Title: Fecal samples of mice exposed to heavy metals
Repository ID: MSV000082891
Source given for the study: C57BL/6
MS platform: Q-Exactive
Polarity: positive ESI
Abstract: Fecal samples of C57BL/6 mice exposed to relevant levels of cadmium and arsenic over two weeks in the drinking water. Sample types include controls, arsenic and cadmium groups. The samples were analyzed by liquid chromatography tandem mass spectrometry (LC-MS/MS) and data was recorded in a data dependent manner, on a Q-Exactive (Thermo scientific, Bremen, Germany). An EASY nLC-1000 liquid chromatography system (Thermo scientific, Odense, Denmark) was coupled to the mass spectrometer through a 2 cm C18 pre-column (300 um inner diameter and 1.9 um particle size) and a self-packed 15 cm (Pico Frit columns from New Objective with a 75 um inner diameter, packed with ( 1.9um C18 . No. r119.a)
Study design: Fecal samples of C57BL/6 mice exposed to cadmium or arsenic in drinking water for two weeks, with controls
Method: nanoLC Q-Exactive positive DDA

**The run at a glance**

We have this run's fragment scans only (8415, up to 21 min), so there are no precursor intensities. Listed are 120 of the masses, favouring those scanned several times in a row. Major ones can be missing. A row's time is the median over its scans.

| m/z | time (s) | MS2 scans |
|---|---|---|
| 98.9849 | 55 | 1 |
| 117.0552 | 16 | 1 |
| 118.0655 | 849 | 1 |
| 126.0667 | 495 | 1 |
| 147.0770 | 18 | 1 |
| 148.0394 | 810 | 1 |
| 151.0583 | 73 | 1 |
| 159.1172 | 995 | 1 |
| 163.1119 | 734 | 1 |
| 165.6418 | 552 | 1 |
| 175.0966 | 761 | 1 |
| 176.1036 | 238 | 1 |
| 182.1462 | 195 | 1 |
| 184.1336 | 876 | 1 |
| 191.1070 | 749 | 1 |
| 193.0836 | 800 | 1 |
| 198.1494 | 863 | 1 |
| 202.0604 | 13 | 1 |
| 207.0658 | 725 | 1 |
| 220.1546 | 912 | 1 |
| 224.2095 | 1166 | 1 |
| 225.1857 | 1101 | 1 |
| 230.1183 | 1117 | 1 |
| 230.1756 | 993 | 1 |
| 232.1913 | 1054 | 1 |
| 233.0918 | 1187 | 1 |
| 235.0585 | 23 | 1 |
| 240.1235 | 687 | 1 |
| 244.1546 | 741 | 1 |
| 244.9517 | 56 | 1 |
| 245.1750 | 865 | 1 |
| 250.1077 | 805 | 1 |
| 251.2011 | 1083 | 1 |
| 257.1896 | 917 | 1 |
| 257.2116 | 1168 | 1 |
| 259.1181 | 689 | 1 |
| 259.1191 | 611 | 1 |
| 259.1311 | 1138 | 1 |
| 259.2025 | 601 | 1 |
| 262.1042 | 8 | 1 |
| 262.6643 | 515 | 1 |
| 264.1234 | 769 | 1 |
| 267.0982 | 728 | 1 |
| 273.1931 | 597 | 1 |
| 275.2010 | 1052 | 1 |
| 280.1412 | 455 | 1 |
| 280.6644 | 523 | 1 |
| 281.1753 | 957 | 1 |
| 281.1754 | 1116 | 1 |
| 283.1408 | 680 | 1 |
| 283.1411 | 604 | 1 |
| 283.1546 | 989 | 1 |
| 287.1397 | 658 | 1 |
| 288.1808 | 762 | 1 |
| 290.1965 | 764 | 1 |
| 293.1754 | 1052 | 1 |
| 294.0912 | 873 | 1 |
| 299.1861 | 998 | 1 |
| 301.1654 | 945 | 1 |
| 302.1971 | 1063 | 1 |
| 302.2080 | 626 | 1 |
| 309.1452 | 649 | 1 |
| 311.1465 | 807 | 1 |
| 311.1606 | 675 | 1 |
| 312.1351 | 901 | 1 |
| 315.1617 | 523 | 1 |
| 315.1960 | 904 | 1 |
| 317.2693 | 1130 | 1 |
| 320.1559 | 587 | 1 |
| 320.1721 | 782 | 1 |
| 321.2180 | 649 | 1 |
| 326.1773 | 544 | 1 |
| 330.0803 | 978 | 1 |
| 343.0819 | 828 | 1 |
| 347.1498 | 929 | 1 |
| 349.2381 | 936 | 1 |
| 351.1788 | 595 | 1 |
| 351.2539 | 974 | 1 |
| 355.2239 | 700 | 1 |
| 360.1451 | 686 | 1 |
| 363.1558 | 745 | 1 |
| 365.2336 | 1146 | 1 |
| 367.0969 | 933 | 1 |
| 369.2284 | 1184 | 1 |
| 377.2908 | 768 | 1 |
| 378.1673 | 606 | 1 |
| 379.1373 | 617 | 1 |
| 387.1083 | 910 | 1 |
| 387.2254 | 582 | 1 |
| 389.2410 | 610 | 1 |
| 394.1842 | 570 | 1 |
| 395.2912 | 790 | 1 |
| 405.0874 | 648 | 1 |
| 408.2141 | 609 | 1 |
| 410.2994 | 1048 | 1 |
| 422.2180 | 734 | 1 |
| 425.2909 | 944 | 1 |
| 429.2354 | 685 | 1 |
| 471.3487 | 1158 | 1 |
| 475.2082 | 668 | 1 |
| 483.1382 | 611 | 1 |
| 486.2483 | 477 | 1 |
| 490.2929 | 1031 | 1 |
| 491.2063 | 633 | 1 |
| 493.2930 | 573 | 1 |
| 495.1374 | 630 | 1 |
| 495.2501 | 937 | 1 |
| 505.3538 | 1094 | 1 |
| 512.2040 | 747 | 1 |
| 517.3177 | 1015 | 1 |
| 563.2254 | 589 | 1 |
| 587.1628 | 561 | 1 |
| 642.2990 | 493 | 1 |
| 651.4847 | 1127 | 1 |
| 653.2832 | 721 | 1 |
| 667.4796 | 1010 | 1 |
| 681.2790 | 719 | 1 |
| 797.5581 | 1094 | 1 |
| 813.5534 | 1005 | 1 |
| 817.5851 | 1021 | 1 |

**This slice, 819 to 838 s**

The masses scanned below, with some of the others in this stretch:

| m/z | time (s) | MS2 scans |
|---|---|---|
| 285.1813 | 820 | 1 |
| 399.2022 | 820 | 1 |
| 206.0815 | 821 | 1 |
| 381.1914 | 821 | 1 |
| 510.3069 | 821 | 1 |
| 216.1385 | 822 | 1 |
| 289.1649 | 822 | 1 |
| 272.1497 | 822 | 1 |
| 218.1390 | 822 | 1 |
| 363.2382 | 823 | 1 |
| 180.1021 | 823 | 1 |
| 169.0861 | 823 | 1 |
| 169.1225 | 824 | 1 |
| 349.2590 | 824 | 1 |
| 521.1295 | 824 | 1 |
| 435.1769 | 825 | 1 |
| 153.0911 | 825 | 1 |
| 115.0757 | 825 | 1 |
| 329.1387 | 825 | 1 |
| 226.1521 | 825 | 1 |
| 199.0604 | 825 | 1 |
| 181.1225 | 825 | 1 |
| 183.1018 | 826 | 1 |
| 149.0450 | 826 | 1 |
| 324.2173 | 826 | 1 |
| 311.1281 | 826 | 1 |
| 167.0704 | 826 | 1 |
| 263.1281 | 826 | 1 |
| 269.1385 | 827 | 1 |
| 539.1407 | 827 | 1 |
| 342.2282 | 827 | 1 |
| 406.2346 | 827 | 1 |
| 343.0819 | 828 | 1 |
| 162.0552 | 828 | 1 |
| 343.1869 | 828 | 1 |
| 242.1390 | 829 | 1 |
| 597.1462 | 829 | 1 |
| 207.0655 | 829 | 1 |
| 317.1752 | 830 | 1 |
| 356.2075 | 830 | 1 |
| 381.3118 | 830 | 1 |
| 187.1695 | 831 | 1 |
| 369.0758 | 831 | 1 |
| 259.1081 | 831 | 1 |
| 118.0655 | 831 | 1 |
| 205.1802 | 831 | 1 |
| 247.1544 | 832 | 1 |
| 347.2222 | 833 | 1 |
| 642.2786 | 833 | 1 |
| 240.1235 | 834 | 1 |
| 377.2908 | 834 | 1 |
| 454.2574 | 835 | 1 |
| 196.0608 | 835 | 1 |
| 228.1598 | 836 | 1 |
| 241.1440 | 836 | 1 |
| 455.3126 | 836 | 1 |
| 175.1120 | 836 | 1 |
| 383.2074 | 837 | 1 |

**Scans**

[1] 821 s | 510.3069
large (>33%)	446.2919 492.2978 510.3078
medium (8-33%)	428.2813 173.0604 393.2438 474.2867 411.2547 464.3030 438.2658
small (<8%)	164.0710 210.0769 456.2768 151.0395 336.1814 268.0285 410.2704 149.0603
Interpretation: Level 4: C27H44NO8+.
Fragment ions: m/z 510.3078 precursor; m/z 492.2978 C27H42NO7+ loss of H2O; m/z 474.2867 C27H40NO6+ loss of 2 H2O; m/z 464.3030 C26H42NO6+ loss of CH2O2; m/z 456.2768 C27H38NO5+ loss of 3 H2O; m/z 446.2919 C26H40NO5+ loss of CH2O2 + H2O; m/z 438.2658 C27H36NO4+; m/z 428.2813 C26H38NO4+; m/z 411.2547 C26H35O4+; m/z 410.2704 C26H36NO3+; m/z 393.2438 C26H33O3+; m/z 336.1814 C18H26NO5+ loss of C9H18O3; m/z 210.0769 C10H12NO4+; m/z 173.0604 C11H9O2+; m/z 164.0710 C9H10NO2+; m/z 151.0395 C8H7O3+; m/z 149.0603 C9H9O2+

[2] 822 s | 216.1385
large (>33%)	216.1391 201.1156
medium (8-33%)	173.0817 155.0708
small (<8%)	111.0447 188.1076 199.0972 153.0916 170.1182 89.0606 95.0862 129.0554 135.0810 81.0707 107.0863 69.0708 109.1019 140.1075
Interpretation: Tentative composition C14H18NO+. Another ion of the same compound would help confirm this. (p = 0.79).
Fragment ions: m/z 216.1391 precursor; m/z 201.1156 C13H15NO+•; m/z 188.1076 C12H14NO+ loss of C2H4; m/z 95.0862 C7H11+ loss of C7H7NO

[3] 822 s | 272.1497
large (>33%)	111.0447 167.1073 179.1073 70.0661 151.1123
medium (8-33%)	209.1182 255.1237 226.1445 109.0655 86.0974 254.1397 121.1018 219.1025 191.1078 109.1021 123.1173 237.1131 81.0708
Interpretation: Ion formula C13H22NO5+; adduct and structure open. (p = 0.99).
Fragment ions: m/z 255.1237 C13H19O5+ loss of NH3; m/z 254.1397 C13H20NO4+ loss of H2O; m/z 237.1131 C13H17O4+ loss of H2O + NH3; m/z 226.1445 C12H20NO3+ loss of CH2O2; m/z 219.1025 C13H15O3+ loss of 2 H2O + NH3; m/z 209.1182 C12H17O3+ loss of CH5NO2; m/z 191.1078 C12H15O2+; m/z 179.1073 C11H15O2+ loss of C2H7NO3; m/z 167.1073 C10H15O2+ loss of C3H7NO3; m/z 151.1123 C10H15O+ loss of C3H7NO4; m/z 123.1173 C9H15+ loss of C4H7NO5; m/z 121.1018 C9H13+ loss of C4H9NO5; m/z 111.0447 C6H7O2+ loss of C7H15NO3; m/z 109.1021 C8H13+ loss of C5H9NO5; m/z 109.0655 C7H9O+ loss of C6H13NO4; m/z 81.0708 C6H9+ loss of C7H13NO5

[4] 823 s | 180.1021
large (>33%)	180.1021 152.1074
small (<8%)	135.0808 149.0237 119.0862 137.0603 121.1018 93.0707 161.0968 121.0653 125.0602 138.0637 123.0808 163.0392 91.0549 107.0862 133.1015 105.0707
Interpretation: Level 3: C10H13NO2 | [M+H]+ | fusaric acid or isomer | CCCCc1ccc(C(=O)O)nc1. Class: Organoheterocyclic compounds / Pyridines and derivatives.
Fragment ions: m/z 180.1021 precursor; m/z 152.1074 C9H14NO+ loss of CO; m/z 107.0862 C8H11+ loss of C2H3NO2; m/z 93.0707 C7H9+ loss of C3H5NO2; m/z 91.0549 C7H7+ loss of C3H7NO2

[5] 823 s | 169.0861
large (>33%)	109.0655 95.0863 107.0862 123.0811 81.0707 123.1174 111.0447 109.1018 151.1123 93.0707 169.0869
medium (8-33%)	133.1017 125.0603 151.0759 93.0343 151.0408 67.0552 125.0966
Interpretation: Ion formula C9H13O3+; adduct and structure open. (p = 0.99).
Fragment ions: m/z 169.0869 precursor; m/z 151.0759 C9H11O2+ loss of H2O; m/z 125.0966 C8H13O+ loss of CO2; m/z 125.0603 C7H9O2+ loss of C2H4O; m/z 123.0811 C8H11O+ loss of CH2O2; m/z 111.0447 C6H7O2+ loss of C3H6O; m/z 109.0655 C7H9O+ loss of C2H4O2; m/z 107.0862 C8H11+ loss of CH2O3; m/z 95.0863 C7H11+ loss of C2H2O3; m/z 93.0707 C7H9+ loss of C2H4O3; m/z 93.0343 C6H5O+ loss of C3H8O2; m/z 81.0707 C6H9+ loss of C3H4O3; m/z 67.0552 C5H7+ loss of C4H6O3

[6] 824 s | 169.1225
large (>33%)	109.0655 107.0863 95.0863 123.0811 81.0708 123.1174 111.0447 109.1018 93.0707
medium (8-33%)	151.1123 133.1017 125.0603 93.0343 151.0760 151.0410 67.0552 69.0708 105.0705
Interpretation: Ion formula C10H17O2+; adduct and structure open. (p = 1.00).
Fragment ions: m/z 151.1123 C10H15O+ loss of H2O; m/z 133.1017 C10H13+ loss of 2 H2O; m/z 125.0603 C7H9O2+ loss of C3H8; m/z 123.1174 C9H15+ loss of CH2O2; m/z 123.0811 C8H11O+ loss of C2H6O; m/z 111.0447 C6H7O2+ loss of C4H10; m/z 109.1018 C8H13+ loss of C2H4O2; m/z 109.0655 C7H9O+ loss of C3H8O; m/z 107.0863 C8H11+ loss of C2H6O2; m/z 105.0705 C8H9+; m/z 95.0863 C7H11+ loss of C3H6O2; m/z 93.0707 C7H9+ loss of C3H8O2; m/z 81.0708 C6H9+ loss of C4H8O2; m/z 69.0708 C5H9+ loss of C5H8O2; m/z 67.0552 C5H7+ loss of C5H10O2

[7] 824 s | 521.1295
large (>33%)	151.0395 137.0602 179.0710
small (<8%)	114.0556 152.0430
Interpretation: Tentative composition C24H25O13+. (p = 0.60).
Fragment ions: m/z 179.0710 C10H11O3+; m/z 151.0395 C8H7O3+; m/z 137.0602 C8H9O2+

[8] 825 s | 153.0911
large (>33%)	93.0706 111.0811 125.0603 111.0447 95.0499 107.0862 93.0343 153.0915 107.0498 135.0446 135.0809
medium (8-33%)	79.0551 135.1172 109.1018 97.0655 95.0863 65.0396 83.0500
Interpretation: Ion formula C9H13O2+; adduct and structure open. (p = 1.00).
Fragment ions: m/z 153.0915 precursor; m/z 135.0809 C9H11O+ loss of H2O; m/z 125.0603 C7H9O2+ loss of C2H4; m/z 111.0811 C7H11O+ loss of C2H2O; m/z 111.0447 C6H7O2+ loss of C3H6; m/z 109.1018 C8H13+ loss of CO2; m/z 107.0862 C8H11+ loss of CH2O2; m/z 107.0498 C7H7O+ loss of C2H6O; m/z 97.0655 C6H9O+ loss of C3H4O; m/z 95.0863 C7H11+ loss of C2H2O2; m/z 95.0499 C6H7O+ loss of C3H6O; m/z 93.0706 C7H9+ loss of C2H4O2; m/z 93.0343 C6H5O+ loss of C3H8O; m/z 83.0500 C5H7O+ loss of C4H6O; m/z 79.0551 C6H7+ loss of C3H6O2; m/z 65.0396 C5H5+ loss of C4H8O2

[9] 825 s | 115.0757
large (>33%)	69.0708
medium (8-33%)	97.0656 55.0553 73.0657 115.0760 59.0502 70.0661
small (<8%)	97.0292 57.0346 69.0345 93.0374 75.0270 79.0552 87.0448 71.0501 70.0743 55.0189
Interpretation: Likely formula C6H10O2 ([M+H]+, ion C6H11O2+). (p = 0.99). Class: Lactones.
Fragment ions: m/z 115.0760 precursor; m/z 97.0656 C6H9O+ loss of H2O; m/z 73.0657 C4H9O+ loss of C2H2O; m/z 69.0708 C5H9+ loss of CH2O2; m/z 69.0345 C4H5O+ loss of C2H6O; m/z 59.0502 C3H7O+ loss of C3H4O; m/z 57.0346 C3H5O+ loss of C3H6O; m/z 55.0553 C4H7+ loss of C2H4O2

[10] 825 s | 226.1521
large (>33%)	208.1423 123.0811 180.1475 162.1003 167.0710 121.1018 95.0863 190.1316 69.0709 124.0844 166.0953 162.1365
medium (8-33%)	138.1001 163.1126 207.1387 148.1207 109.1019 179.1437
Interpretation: Likely formula C13H20O3 ([M+H]+, ion C13H21O3+). The selected precursor is its M+1 isotope peak. (p = 0.88)

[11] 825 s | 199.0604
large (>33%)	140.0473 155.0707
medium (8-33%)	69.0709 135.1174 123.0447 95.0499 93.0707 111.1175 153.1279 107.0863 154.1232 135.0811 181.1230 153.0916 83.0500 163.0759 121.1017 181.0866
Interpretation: Likely formula C9H10O5 ([M+H]+, ion C9H11O5+). (p = 0.98).
Fragment ions: m/z 155.0707 C8H11O3+ loss of CO2; m/z 140.0473 C7H8O3+•; m/z 123.0447 C7H7O2+ loss of C2H4O3; m/z 95.0499 C6H7O+ loss of C3H4O4; m/z 93.0707 C7H9+ loss of C2H2O5; m/z 83.0500 C5H7O+ loss of C4H4O4; m/z 69.0709 C5H9+ loss of C4H2O5
Candidates for C9H10O5 [M+H]+, with the chance of each: Syringic acid, COc1cc(C(=O)O)cc(OC)c1O 28%; 3-Hydroxy-4,5-dimethoxybenzoic acid, COc1cc(C(=O)O)cc(O)c1OC 13%; something else 59%

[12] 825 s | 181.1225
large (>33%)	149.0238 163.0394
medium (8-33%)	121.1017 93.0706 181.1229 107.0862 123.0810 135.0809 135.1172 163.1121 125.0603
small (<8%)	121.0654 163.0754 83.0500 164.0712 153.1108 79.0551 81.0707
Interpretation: Ion formula C11H17O2+; adduct and structure open. Some main peaks are unassigned, so the spectrum may be mixed.

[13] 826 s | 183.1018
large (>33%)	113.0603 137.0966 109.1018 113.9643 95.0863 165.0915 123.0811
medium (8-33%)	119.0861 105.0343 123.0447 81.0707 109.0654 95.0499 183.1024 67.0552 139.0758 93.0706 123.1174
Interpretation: Ion formula C10H15O3+; adduct and structure open. (p = 0.99).
Fragment ions: m/z 183.1024 precursor; m/z 165.0915 C10H13O2+ loss of H2O; m/z 139.0758 C8H11O2+ loss of C2H4O; m/z 137.0966 C9H13O+ loss of CH2O2; m/z 123.0811 C8H11O+ loss of C2H4O2; m/z 123.0447 C7H7O2+ loss of C3H8O; m/z 119.0861 C9H11+ loss of CH2O2 + H2O; m/z 113.0603 C6H9O2+ loss of C4H6O; m/z 109.1018 C8H13+ loss of C2H2O3; m/z 109.0654 C7H9O+ loss of C3H6O2; m/z 105.0343 C7H5O+; m/z 95.0863 C7H11+ loss of C3H4O3; m/z 95.0499 C6H7O+ loss of C4H8O2; m/z 93.0706 C7H9+ loss of C3H6O3; m/z 81.0707 C6H9+ loss of C4H6O3; m/z 67.0552 C5H7+ loss of C5H8O3

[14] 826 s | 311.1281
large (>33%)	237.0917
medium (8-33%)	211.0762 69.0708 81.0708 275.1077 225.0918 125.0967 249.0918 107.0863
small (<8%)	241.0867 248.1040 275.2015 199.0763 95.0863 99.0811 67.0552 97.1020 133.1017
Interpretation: Likely formula C19H18O4 ([M+H]+, ion C19H19O4+). (p = 0.75).
Fragment ions: m/z 275.1077 C19H15O2+ loss of 2 H2O; m/z 249.0918 C17H13O2+ loss of C2H6O2; m/z 241.0867 C15H13O3+ loss of C4H6O; m/z 237.0917 C16H13O2+ loss of C3H6O2; m/z 225.0918 C15H13O2+ loss of C4H6O2; m/z 211.0762 C14H11O2+ loss of C5H8O2; m/z 199.0763 C13H11O2+ loss of C6H8O2; m/z 133.1017 C10H13+ loss of C9H6O4; m/z 125.0967 C8H13O+ loss of C11H6O3; m/z 107.0863 C8H11+; m/z 99.0811 C6H11O+; m/z 97.1020 C7H13+; m/z 95.0863 C7H11+; m/z 81.0708 C6H9+; m/z 69.0708 C5H9+; m/z 67.0552 C5H7+
Candidates for C19H18O4 [M+H]+, with the chance of each: O=C1C=CCCc2ccc(O)c(c2)-c2cc(ccc2O)CC1O 4%; O=C1Cc2ccc(O)c(c2)-c2cc(ccc2O)CCCC2OC12 4%; O=C1CCc2ccc(O)c(c2)-c2cc(ccc2O)CCC2OC12 4%; something else 88%

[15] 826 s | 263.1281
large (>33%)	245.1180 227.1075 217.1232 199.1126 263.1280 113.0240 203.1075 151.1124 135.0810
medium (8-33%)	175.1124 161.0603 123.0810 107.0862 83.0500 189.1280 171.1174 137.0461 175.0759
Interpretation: Likely formula C15H18O4 ([M+H]+, ion C15H19O4+). (p = 0.84).
Fragment ions: m/z 263.1280 precursor; m/z 245.1180 C15H17O3+ loss of H2O; m/z 227.1075 C15H15O2+ loss of 2 H2O; m/z 217.1232 C14H17O2+ loss of CH2O2; m/z 203.1075 C13H15O2+ loss of C2H4O2; m/z 199.1126 C14H15O+ loss of CH2O2 + H2O; m/z 189.1280 C13H17O+ loss of C2H2O3; m/z 175.1124 C12H15O+ loss of C3H4O3; m/z 175.0759 C11H11O2+ loss of C4H8O2; m/z 171.1174 C13H15+ loss of C2H4O4; m/z 161.0603 C10H9O2+ loss of C5H10O2; m/z 151.1124 C10H15O+ loss of C5H4O3; m/z 135.0810 C9H11O+ loss of C6H8O3; m/z 123.0810 C8H11O+ loss of C7H8O3; m/z 113.0240 C5H5O3+ loss of C10H14O; m/z 107.0862 C8H11+ loss of C7H8O4; m/z 83.0500 C5H7O+ loss of C10H12O3

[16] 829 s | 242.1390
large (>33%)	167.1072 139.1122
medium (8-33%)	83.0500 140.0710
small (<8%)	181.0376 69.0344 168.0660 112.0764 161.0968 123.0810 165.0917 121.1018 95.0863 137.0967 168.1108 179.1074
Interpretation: Tentative composition C12H20NO4+. (p = 0.89). Class: Carboxylic acids and derivatives.
Fragment ions: m/z 168.0660 C8H10NO3+ loss of C4H10O; m/z 167.1072 C10H15O2+ loss of C2H5NO2; m/z 140.0710 C7H10NO2+ loss of C5H10O2; m/z 139.1122 C9H15O+ loss of C3H5NO3; m/z 83.0500 C5H7O+ loss of C7H13NO3; m/z 69.0344 C4H5O+ loss of C8H15NO3

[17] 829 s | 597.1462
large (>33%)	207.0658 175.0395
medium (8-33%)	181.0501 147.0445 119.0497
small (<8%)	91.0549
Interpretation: Tentative composition C26H29O16+. (p = 0.79). Class: Organooxygen compounds.
Fragment ions: m/z 207.0658 C11H11O4+; m/z 181.0501 C9H9O4+; m/z 175.0395 C10H7O3+; m/z 147.0445 C9H7O2+; m/z 119.0497 C8H7O+

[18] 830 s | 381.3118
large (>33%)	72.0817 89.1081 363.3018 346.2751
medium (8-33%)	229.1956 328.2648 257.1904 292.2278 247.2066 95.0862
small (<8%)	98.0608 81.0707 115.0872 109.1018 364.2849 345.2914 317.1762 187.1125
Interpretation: Likely formula C22H40N2O3 ([M+H]+, ion C22H41N2O3+). (p = 0.81).
Fragment ions: m/z 363.3018 C22H39N2O2+ loss of H2O; m/z 346.2751 C22H36NO2+ loss of H2O + NH3; m/z 345.2914 C22H37N2O+ loss of 2 H2O; m/z 328.2648 C22H34NO+ loss of 2 H2O + NH3; m/z 292.2278 C18H30NO2+ loss of C4H11NO; m/z 247.2066 C17H27O+ loss of C5H14N2O2; m/z 187.1125 C13H15O+; m/z 115.0872 C5H11N2O+; m/z 109.1018 C8H13+; m/z 98.0608 C5H8NO+; m/z 95.0862 C7H11+; m/z 89.1081 C4H13N2+; m/z 81.0707 C6H9+; m/z 72.0817 C4H10N+
Candidates for C22H40N2O3 [M+H]+, with the chance of each: CCCCCC(O)C=CC1CCC(=O)C1CCCCC(=O)NCCCCN (in silico) 11%; something else 89%

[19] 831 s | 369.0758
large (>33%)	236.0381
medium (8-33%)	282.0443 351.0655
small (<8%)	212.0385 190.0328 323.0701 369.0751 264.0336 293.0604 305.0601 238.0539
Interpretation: Formula only (level 4): C15H16N2O7S, [M+H]+.
Fragment ions: m/z 369.0751 precursor; m/z 351.0655 C15H15N2O6S+ loss of H2O; m/z 323.0701 C14H15N2O5S+ loss of CH2O2; m/z 282.0443 C12H12NO5S+ loss of C3H5NO2; m/z 236.0381 C11H10NO3S+ loss of C4H7NO4; m/z 212.0385 C9H10NO3S+ loss of C6H7NO4; m/z 190.0328 C10H8NOS+ loss of C5H9NO6

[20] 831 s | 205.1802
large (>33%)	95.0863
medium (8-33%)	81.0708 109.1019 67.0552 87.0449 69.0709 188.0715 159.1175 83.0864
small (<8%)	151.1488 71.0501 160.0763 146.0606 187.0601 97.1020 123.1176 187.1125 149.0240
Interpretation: Likely formula C11H24O3 ([M+H]+, ion C11H25O3+). (p = 0.98). Class: Fatty Acyls.
Fragment ions: m/z 151.1488 C11H19+ loss of 3 H2O; m/z 109.1019 C8H13+; m/z 95.0863 C7H11+; m/z 87.0449 C4H7O2+; m/z 83.0864 C6H11+; m/z 81.0708 C6H9+; m/z 71.0501 C4H7O+; m/z 69.0709 C5H9+; m/z 67.0552 C5H7+

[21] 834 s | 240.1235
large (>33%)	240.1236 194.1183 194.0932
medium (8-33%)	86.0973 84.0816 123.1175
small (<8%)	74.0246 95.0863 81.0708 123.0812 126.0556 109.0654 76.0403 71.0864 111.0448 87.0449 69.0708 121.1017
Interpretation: Likely formula C12H17NO4 ([M+H]+, ion C12H18NO4+). (p = 0.81). Class: Carboxylic acids and derivatives.
Fragment ions: m/z 240.1236 precursor; m/z 194.1183 C11H16NO2+ loss of CH2O2; m/z 126.0556 C6H8NO2+ loss of C6H10O2; m/z 123.1175 C9H15+ loss of C3H3NO4; m/z 123.0812 C8H11O+ loss of C4H7NO3; m/z 121.1017 C9H13+ loss of C3H5NO4; m/z 111.0448 C6H7O2+ loss of C6H11NO2; m/z 109.0654 C7H9O+ loss of C5H9NO3; m/z 95.0863 C7H11+ loss of C5H7NO4; m/z 87.0449 C4H7O2+ loss of C8H11NO2; m/z 86.0973 C5H12N+ loss of C7H6O4; m/z 84.0816 C5H10N+ loss of C7H8O4; m/z 81.0708 C6H9+ loss of C6H9NO4; m/z 76.0403 C2H6NO2+ loss of C10H12O2; m/z 74.0246 C2H4NO2+ loss of C10H14O2; m/z 71.0864 C5H11+ loss of C7H7NO4; m/z 69.0708 C5H9+ loss of C7H9NO4

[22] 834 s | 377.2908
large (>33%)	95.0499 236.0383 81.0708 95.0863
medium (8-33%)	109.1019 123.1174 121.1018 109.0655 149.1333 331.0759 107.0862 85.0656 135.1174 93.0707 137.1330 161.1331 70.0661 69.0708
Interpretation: Small ions: 161.1331 C12H17+, 149.1333 C11H17+, 137.1330 C10H17+, 135.1174 C10H15+, 123.1174 C9H15+, 121.1018 C9H13+, 109.1019 C8H13+, 109.0655 C7H9O+, 107.0862 C8H11+, 95.0863 C7H11+, 95.0499 C6H7O+, 93.0707 C7H9+, 85.0656 C5H9O+, 81.0708 C6H9+, 70.0661 C4H8N+, 69.0708 C5H9+. Formula: undetermined. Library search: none.

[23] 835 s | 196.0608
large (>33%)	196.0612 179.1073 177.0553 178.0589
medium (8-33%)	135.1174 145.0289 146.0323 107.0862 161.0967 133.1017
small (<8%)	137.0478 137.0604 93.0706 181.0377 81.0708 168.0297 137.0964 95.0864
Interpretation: Tentative composition C9H10NO4+. The call may need more than this one scan. Some main peaks are unassigned, so the spectrum may be mixed.

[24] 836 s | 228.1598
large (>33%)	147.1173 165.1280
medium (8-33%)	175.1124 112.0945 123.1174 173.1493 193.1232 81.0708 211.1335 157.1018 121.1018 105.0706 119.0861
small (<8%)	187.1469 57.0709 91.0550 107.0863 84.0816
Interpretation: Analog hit: FA 12:2;O2 | [M+H]+ | delta -0.9840 | +HN -O. That gives C12H21NO3 ([M+H]+). The formula is firmer than the structure.
Fragment ions: m/z 193.1232 C12H17O2+ loss of H2O + NH3; m/z 175.1124 C12H15O+ loss of 2 H2O + NH3; m/z 165.1280 C11H17O+ loss of CH5NO2; m/z 157.1018 C12H13+; m/z 147.1173 C11H15+; m/z 123.1174 C9H15+ loss of C3H7NO3; m/z 121.1018 C9H13+ loss of C3H9NO3; m/z 119.0861 C9H11+; m/z 107.0863 C8H11+ loss of C4H11NO3; m/z 105.0706 C8H9+; m/z 91.0550 C7H7+; m/z 84.0816 C5H10N+ loss of C7H12O3; m/z 81.0708 C6H9+ loss of C6H13NO3; m/z 57.0709 C4H9+ loss of C8H13NO3

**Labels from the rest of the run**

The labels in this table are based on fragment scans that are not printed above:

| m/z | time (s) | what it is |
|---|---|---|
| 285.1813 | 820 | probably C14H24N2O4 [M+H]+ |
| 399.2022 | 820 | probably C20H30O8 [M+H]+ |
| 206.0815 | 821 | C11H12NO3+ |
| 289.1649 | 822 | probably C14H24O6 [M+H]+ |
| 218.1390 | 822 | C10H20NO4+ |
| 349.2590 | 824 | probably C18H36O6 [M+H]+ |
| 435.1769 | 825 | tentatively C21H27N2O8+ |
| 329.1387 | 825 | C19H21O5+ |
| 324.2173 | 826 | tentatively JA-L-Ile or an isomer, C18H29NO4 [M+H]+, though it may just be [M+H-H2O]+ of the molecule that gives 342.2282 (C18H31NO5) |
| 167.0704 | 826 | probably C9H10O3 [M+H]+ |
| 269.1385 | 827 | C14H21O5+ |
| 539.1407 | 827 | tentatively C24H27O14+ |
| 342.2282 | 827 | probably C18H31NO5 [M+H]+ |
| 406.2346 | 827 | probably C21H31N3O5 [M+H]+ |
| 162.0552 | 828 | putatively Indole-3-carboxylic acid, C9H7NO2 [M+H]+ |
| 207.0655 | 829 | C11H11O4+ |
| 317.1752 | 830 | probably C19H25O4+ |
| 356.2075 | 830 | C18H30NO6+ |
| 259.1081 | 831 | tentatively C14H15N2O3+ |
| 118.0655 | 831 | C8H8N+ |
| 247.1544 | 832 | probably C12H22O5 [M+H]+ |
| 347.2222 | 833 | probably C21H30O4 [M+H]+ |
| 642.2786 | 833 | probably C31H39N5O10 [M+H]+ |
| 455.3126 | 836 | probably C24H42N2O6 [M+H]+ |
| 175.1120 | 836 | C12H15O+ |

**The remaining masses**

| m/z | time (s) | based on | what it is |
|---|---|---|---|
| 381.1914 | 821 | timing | probably [M+H-H2O]+ of the molecule that gives 399.2022 (C20H30O8) |
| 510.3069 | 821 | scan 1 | C27H44NO8+ |
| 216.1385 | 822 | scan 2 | tentatively C14H18NO+ |
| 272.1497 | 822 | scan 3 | C13H22NO5+ |
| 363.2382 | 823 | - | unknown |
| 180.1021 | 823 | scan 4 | tentatively fusaric acid or an isomer, C10H13NO2 [M+H]+ |
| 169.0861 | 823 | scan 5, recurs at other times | C9H13O3+ (perhaps background, or a peak's tail) |
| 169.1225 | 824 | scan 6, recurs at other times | C10H17O2+ (perhaps background, or a peak's tail) |
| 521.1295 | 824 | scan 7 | tentatively C24H25O13+ |
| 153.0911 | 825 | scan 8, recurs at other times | C9H13O2+ (perhaps background, or a peak's tail) |
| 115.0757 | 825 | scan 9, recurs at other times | probably C6H10O2 [M+H]+ (perhaps background, or a peak's tail) |
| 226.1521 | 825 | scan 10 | perhaps an isotope peak of C13H21O3+ |
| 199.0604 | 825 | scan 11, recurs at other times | probably C9H10O5 [M+H]+ (perhaps background, or a peak's tail) |
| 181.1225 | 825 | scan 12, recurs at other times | probably C11H17O2+ (the spectrum may be mixed) (perhaps background, or a peak's tail) |
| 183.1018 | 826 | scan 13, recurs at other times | C10H15O3+ (perhaps background, or a peak's tail) |
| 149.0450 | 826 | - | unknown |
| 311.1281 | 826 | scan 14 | probably C19H18O4 [M+H]+ |
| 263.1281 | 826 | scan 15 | probably C15H18O4 [M+H]+ |
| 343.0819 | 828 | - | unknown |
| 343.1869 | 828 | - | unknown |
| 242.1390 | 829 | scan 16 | tentatively C12H20NO4+ |
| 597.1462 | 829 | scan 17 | tentatively C26H29O16+ |
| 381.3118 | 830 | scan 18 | probably C22H40N2O3 [M+H]+ |
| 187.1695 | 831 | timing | probably [M+H-H2O]+ of the molecule that gives 205.1802 (C11H24O3) |
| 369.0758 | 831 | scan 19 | probably C15H16N2O7S [M+H]+ |
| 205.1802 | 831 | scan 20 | probably C11H24O3 [M+H]+ |
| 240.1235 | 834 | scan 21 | probably C12H17NO4 [M+H]+ |
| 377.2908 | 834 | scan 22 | unknown |
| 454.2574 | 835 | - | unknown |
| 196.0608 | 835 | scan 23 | tentatively C9H10NO4+ (the spectrum may be mixed) |
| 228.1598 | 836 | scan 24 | probably C12H21NO3 [M+H]+ |
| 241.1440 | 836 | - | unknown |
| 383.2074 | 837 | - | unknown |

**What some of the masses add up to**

- At 820 s, 2 masses probably come from one molecule, C20H30O8: 399.2022 [M+H]+ and 381.1914 [M+H-H2O]+.
- At 831 s, 2 masses probably come from one molecule, C11H24O3: 205.1802 [M+H]+ and 187.1695 [M+H-H2O]+.